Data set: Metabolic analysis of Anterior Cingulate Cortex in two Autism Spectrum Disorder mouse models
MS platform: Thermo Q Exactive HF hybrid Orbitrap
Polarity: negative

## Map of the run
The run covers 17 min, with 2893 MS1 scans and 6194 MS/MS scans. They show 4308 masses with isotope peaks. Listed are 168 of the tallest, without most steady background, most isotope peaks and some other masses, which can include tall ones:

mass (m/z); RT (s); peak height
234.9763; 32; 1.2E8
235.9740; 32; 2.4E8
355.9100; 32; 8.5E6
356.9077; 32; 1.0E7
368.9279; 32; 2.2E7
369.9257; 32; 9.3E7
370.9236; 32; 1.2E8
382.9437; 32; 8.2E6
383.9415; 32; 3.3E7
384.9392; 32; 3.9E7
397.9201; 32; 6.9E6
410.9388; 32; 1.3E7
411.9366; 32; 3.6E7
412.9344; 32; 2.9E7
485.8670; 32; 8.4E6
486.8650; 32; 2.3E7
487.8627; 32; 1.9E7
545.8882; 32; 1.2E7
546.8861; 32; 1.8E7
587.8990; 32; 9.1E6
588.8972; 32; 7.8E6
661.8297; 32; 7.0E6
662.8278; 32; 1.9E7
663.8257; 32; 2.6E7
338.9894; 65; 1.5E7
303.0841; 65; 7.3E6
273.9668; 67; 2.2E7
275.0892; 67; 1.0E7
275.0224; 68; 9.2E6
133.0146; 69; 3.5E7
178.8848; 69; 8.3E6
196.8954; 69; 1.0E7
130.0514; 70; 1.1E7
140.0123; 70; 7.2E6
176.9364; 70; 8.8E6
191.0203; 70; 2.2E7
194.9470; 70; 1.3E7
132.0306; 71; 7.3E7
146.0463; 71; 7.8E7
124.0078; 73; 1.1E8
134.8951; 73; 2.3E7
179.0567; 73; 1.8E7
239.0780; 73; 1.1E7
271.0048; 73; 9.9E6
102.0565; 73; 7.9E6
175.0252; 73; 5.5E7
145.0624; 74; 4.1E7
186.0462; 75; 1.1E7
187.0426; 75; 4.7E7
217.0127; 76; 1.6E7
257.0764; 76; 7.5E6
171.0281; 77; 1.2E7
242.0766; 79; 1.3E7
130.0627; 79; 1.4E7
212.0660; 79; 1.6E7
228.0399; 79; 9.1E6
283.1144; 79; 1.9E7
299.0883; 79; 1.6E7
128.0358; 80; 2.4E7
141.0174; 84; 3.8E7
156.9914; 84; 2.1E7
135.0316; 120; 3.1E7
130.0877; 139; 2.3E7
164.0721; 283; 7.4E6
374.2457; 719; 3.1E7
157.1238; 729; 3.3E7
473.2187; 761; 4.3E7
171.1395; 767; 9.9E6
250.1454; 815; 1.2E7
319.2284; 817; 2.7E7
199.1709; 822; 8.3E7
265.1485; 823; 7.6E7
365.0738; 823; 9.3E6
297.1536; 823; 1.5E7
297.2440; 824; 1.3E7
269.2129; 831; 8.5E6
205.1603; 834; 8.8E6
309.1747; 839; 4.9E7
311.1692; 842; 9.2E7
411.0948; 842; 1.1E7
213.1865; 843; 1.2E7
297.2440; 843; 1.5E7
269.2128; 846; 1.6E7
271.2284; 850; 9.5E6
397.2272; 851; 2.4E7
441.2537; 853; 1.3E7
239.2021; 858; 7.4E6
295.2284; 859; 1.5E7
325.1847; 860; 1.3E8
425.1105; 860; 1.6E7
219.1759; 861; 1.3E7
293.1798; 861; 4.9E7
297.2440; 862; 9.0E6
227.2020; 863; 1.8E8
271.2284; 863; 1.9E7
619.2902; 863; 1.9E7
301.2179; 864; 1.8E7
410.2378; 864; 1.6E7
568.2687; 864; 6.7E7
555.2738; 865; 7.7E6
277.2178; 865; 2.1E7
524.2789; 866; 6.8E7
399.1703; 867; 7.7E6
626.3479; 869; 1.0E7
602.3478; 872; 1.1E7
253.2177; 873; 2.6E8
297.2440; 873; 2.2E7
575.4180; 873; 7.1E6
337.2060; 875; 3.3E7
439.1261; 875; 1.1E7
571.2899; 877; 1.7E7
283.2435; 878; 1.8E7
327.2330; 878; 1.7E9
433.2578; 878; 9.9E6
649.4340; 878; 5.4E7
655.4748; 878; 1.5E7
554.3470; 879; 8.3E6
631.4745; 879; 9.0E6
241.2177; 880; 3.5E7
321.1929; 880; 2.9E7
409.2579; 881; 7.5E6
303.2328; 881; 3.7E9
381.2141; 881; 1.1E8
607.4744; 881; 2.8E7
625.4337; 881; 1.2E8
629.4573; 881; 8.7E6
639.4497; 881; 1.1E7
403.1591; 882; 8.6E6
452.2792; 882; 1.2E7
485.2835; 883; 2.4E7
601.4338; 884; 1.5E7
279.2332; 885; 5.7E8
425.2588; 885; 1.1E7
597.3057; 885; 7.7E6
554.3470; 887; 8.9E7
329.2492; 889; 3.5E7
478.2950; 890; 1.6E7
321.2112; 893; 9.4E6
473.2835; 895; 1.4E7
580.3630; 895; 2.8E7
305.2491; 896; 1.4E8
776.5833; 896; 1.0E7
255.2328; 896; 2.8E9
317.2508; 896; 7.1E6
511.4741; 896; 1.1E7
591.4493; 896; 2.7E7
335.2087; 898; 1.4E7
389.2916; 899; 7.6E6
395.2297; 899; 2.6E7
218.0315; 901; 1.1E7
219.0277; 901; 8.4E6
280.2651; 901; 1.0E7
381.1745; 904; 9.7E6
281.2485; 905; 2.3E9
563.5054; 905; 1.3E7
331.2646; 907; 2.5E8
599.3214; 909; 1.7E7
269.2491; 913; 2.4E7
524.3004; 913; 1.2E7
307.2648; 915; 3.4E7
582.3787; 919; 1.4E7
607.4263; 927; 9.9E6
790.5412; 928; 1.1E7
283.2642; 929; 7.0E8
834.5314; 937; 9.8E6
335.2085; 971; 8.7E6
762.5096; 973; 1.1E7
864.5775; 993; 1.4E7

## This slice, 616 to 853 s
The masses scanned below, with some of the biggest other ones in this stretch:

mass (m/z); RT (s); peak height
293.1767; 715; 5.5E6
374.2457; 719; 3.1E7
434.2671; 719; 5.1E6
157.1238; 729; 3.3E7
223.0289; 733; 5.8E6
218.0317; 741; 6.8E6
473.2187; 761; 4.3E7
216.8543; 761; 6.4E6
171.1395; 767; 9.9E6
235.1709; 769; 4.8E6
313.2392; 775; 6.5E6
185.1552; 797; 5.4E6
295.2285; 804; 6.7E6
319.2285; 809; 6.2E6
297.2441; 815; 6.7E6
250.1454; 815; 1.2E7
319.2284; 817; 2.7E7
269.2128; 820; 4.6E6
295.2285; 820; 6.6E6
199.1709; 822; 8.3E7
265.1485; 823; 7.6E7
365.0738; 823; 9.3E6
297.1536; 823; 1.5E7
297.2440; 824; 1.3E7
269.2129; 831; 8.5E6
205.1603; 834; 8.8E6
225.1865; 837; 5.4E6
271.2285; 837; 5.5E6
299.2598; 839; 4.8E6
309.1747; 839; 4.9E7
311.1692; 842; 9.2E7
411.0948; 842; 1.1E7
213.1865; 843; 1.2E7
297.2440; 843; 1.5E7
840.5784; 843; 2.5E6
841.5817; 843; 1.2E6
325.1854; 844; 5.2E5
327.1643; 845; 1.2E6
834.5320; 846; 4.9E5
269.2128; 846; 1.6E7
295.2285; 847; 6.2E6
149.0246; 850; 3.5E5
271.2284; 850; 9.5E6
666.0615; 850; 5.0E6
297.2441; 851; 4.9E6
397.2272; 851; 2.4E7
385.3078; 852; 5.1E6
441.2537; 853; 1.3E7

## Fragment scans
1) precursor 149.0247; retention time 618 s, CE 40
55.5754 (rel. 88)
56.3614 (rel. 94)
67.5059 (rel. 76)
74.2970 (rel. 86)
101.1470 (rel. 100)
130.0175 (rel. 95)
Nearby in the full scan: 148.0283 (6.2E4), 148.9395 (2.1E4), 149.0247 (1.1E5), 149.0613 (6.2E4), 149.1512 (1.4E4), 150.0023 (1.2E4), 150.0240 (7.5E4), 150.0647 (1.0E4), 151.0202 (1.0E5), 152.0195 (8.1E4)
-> Tentative composition C8H5O3-. A better scan would help confirm this. Some main peaks are unassigned, so the spectrum may be mixed.

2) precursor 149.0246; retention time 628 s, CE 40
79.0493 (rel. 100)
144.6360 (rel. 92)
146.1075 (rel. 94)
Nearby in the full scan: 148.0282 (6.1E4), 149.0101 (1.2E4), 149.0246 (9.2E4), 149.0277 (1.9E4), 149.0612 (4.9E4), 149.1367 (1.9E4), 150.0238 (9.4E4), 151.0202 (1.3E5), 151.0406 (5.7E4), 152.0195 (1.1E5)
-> Tentative composition C8H5O3-. A better scan would help confirm this. Some main peaks are unassigned, so the spectrum may be mixed. The spectrum may be mixed.

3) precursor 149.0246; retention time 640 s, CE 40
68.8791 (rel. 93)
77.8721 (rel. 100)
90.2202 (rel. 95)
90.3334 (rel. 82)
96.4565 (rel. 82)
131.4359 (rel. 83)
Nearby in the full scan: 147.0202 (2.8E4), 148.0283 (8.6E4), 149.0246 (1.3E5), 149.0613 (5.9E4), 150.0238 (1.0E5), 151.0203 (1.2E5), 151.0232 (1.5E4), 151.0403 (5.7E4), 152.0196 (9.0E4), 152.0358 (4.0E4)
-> Composition C8H5O3-; not identified further. A better scan would help confirm this. Some main peaks are unassigned, so the spectrum may be mixed.

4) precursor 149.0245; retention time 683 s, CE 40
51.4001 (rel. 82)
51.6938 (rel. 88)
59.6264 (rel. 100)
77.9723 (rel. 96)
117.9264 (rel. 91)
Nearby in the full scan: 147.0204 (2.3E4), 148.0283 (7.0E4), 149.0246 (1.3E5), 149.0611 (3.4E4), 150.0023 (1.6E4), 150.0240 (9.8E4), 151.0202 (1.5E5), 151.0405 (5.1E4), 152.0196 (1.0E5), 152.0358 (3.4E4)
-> Tentative composition C8H5O3-. A better scan would help confirm this. Some main peaks are unassigned, so the spectrum may be mixed.

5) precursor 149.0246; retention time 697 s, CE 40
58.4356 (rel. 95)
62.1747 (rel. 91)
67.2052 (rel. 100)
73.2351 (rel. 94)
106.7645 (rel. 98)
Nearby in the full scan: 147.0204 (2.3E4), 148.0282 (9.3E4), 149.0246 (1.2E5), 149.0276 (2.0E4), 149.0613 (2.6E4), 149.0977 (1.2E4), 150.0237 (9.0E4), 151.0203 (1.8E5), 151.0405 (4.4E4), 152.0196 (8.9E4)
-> Tentative composition C8H5O3-. A better scan would help confirm this. Some main peaks are unassigned, so the spectrum may be mixed.

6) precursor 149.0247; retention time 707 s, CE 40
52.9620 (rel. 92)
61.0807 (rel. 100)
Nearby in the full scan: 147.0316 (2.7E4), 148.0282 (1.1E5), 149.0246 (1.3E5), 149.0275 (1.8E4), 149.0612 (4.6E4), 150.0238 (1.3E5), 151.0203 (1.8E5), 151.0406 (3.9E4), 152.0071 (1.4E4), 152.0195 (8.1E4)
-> Tentative composition C8H5O3-. A better scan would help confirm this. Some main peaks are unassigned, so the spectrum may be mixed.

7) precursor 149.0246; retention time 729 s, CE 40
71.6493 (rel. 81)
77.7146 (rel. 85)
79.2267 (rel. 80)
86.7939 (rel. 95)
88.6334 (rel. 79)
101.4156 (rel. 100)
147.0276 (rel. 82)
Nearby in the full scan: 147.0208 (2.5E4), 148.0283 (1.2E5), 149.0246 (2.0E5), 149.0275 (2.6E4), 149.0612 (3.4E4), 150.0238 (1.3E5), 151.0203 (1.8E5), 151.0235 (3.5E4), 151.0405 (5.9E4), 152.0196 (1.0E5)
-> Tentative composition C8H5O3-. A better scan would help confirm this. Some main peaks are unassigned, so the spectrum may be mixed.

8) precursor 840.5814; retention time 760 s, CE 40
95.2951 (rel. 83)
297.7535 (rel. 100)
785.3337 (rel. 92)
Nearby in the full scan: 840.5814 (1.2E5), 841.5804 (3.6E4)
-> Tentative composition C46H83NO10P-. A better scan would help confirm this. Some main peaks are unassigned, so the spectrum may be mixed.

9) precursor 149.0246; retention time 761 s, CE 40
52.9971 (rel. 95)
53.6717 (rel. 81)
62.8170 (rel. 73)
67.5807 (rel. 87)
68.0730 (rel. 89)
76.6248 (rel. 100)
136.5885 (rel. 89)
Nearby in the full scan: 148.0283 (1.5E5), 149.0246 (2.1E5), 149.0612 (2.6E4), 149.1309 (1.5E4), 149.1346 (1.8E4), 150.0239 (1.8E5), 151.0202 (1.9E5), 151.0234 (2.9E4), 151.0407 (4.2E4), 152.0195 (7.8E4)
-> Tentative composition C8H5O3-. A better scan would help confirm this. Some main peaks are unassigned, so the spectrum may be mixed.

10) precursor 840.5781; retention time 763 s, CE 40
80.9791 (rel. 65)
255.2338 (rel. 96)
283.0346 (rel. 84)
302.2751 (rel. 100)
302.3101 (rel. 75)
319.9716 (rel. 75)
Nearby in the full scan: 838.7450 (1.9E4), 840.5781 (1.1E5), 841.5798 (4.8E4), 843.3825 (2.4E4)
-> Tentative composition C46H83NO10P-. A better scan would help confirm this.

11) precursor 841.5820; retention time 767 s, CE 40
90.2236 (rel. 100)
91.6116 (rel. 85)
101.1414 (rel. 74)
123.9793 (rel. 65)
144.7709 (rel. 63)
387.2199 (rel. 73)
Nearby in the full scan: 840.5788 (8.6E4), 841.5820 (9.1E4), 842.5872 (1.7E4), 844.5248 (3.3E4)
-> Tentative composition C46H83NO10P-. What was isolated is the M+1 isotope of that ion.

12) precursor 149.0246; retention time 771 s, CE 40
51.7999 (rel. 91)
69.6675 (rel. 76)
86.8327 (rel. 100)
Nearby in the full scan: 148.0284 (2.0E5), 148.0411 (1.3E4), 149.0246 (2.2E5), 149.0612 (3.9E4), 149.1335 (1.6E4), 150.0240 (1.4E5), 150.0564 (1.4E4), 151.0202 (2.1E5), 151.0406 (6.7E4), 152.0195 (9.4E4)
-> Tentative composition C8H5O3-. A better scan would help confirm this. Some main peaks are unassigned, so the spectrum may be mixed.

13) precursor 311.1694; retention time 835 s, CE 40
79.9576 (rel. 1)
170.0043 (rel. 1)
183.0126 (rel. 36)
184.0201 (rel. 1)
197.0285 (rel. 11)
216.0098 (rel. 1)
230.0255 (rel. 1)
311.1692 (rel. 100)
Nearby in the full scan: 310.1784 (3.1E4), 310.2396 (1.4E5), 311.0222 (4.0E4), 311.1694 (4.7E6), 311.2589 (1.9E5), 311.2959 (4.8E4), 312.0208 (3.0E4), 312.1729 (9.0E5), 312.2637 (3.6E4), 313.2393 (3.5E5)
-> Ion C17H27O3S-, likely [M-H]- of C17H28O3S; structure open. Class: Benzene and substituted derivatives.
Structure candidates for C17H28O3S [M-H]-, most likely first: 0.13 4-undecan-3-ylbenzenesulfonic acid, CCCCCCCCC(CC)c1ccc(S(=O)(=O)O)cc1 | 0.11 4-undecan-6-ylbenzenesulfonic acid, CCCCCC(CCCCC)c1ccc(S(=O)(=O)O)cc1 | 0.07 C11-LAS, CCCCCCC(CCCC)c1ccc(S(=O)(=O)O)cc1 | 0.07 4-undecan-2-ylbenzenesulfonic acid, CCCCCCCCCC(C)c1ccc(S(=O)(=O)O)cc1 | 0.62 none of these

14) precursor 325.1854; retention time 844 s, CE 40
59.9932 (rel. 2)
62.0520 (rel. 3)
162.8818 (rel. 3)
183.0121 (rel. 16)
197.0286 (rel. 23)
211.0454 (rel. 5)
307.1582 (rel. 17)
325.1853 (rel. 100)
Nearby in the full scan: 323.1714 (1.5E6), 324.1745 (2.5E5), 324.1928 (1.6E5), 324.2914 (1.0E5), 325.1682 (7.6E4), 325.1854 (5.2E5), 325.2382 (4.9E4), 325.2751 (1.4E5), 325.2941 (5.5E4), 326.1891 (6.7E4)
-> Ion C18H29O3S-, likely [M-H]- of C18H30O3S; structure open.
Structure candidates for C18H30O3S [M-H]-, most likely first: 0.07 4-dodecan-3-ylbenzenesulfonic acid, CCCCCCCCCC(CC)c1ccc(S(=O)(=O)O)cc1 | 0.03 4-dodecan-4-ylbenzenesulfonic acid, CCCCCCCCC(CCC)c1ccc(S(=O)(=O)O)cc1 | 0.90 none of these

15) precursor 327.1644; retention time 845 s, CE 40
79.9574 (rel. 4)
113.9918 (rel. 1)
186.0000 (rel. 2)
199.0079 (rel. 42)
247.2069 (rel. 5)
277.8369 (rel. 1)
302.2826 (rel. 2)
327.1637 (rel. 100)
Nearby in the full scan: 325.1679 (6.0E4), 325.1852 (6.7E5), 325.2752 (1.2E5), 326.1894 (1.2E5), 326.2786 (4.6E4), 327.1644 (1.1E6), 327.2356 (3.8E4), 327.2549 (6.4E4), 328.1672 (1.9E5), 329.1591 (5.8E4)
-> Ion C17H27O4S-, likely [M-H]- of C17H28O4S; structure open.

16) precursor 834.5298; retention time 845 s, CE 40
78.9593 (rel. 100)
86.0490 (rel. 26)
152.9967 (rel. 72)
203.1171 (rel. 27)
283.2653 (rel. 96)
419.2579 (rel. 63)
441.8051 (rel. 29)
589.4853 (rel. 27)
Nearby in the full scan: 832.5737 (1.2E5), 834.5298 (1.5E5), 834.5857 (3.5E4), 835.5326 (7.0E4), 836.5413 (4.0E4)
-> Ion C46H77NO10P-, likely [M-H]- of C46H78NO10P; structure open.

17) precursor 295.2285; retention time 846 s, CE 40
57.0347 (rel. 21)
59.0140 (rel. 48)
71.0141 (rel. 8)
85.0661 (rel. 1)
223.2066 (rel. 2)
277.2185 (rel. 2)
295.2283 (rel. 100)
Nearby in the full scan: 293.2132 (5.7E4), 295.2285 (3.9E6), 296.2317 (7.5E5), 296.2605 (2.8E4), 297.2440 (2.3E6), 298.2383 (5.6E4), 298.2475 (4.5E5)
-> Composition C18H31O3-; not identified further.

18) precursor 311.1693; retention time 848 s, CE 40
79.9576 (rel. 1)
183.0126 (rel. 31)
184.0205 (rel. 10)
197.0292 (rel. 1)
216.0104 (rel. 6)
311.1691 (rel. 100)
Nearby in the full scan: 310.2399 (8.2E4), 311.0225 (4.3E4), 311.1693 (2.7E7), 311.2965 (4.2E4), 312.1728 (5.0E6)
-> Tentatively 4-undecan-2-ylbenzenesulfonic acid, CCCCCCCCCC(C)c1ccc(S(=O)(=O)O)cc1 or a related isomer (C17H28O3S, [M-H]-).
Structure candidates for C17H28O3S [M-H]-, most likely first: 0.16 4-undecan-2-ylbenzenesulfonic acid, CCCCCCCCCC(C)c1ccc(S(=O)(=O)O)cc1 | 0.05 4-undecan-3-ylbenzenesulfonic acid, CCCCCCCCC(CC)c1ccc(S(=O)(=O)O)cc1 | 0.04 C11-LAS, CCCCCCC(CCCC)c1ccc(S(=O)(=O)O)cc1 | 0.75 none of these

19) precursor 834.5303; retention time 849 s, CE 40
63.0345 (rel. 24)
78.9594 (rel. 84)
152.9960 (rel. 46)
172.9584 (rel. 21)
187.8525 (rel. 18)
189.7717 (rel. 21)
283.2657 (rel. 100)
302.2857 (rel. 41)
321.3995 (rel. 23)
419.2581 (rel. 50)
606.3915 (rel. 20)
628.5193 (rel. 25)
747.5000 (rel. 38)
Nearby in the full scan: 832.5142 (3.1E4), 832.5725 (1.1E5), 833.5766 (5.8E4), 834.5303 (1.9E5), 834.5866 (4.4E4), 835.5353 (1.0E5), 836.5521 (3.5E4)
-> Ion C46H77NO10P-, likely [M-H]- of C46H78NO10P; structure open.

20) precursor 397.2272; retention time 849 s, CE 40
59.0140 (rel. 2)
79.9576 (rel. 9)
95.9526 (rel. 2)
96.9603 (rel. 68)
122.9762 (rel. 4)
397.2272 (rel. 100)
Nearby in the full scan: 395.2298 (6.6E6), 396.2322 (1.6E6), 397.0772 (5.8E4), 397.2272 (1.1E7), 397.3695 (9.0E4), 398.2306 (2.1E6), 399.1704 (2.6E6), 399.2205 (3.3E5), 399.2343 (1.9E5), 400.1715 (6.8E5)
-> Tentatively 2-[2-(2-dodecoxyethoxy)ethoxy]ethyl hydrogen sulfate, CCCCCCCCCCCCOCCOCCOCCOS(=O)(=O)O or a related isomer (C18H38O7S, [M-H]-).

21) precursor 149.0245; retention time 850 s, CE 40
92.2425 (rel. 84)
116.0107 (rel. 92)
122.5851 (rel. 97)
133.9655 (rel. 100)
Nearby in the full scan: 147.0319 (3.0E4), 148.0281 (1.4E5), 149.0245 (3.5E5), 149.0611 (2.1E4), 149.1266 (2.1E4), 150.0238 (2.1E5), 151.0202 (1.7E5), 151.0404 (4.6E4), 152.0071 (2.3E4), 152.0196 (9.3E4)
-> Tentative composition C8H5O3-. A better scan would help confirm this. Some main peaks are unassigned, so the spectrum may be mixed.

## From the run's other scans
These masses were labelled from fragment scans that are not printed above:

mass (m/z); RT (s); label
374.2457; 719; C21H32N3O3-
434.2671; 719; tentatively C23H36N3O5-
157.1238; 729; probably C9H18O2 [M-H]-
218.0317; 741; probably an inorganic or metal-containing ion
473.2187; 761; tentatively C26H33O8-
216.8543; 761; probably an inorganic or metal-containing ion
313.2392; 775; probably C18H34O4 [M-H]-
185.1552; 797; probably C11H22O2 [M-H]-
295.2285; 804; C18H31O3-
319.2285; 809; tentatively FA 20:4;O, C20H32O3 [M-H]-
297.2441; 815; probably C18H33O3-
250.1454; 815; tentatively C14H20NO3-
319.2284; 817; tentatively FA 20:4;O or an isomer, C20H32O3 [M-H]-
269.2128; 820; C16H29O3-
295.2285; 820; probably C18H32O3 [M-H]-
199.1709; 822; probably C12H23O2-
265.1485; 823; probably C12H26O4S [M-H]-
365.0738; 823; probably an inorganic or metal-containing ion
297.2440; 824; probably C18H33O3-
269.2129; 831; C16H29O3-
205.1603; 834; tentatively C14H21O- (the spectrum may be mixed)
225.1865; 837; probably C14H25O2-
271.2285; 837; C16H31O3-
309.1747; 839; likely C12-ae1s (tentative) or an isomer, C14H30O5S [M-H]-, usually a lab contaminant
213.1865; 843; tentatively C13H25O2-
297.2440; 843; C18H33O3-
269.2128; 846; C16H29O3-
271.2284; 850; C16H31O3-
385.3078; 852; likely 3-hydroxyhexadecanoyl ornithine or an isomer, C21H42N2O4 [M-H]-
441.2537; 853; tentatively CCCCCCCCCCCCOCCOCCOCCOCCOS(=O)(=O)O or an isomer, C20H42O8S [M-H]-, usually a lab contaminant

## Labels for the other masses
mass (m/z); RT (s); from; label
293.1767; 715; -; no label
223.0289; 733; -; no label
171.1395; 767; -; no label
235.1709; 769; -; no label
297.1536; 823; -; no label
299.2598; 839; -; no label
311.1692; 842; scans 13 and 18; tentatively 4-undecan-2-ylbenzenesulfonic acid or an isomer, C17H28O3S [M-H]-, usually a lab contaminant
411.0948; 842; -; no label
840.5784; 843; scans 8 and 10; tentatively C46H83NO10P- (the spectrum may be mixed)
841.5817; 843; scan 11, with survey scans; probably an isotope peak of 840.5784
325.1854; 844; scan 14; probably C18H30O3S [M-H]-
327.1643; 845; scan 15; probably C17H28O4S [M-H]-
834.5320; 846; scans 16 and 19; probably C46H78NO10P [M-H]-
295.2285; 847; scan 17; C18H31O3-
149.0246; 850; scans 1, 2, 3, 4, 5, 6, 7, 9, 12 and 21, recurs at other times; tentatively C8H5O3- (the spectrum may be mixed) (perhaps background, or a peak's tail)
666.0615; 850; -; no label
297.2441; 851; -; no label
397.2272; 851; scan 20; tentatively 2-[2-(2-dodecoxyethoxy)ethoxy]ethyl hydrogen sulfate or an isomer, C18H38O7S [M-H]-, usually a lab contaminant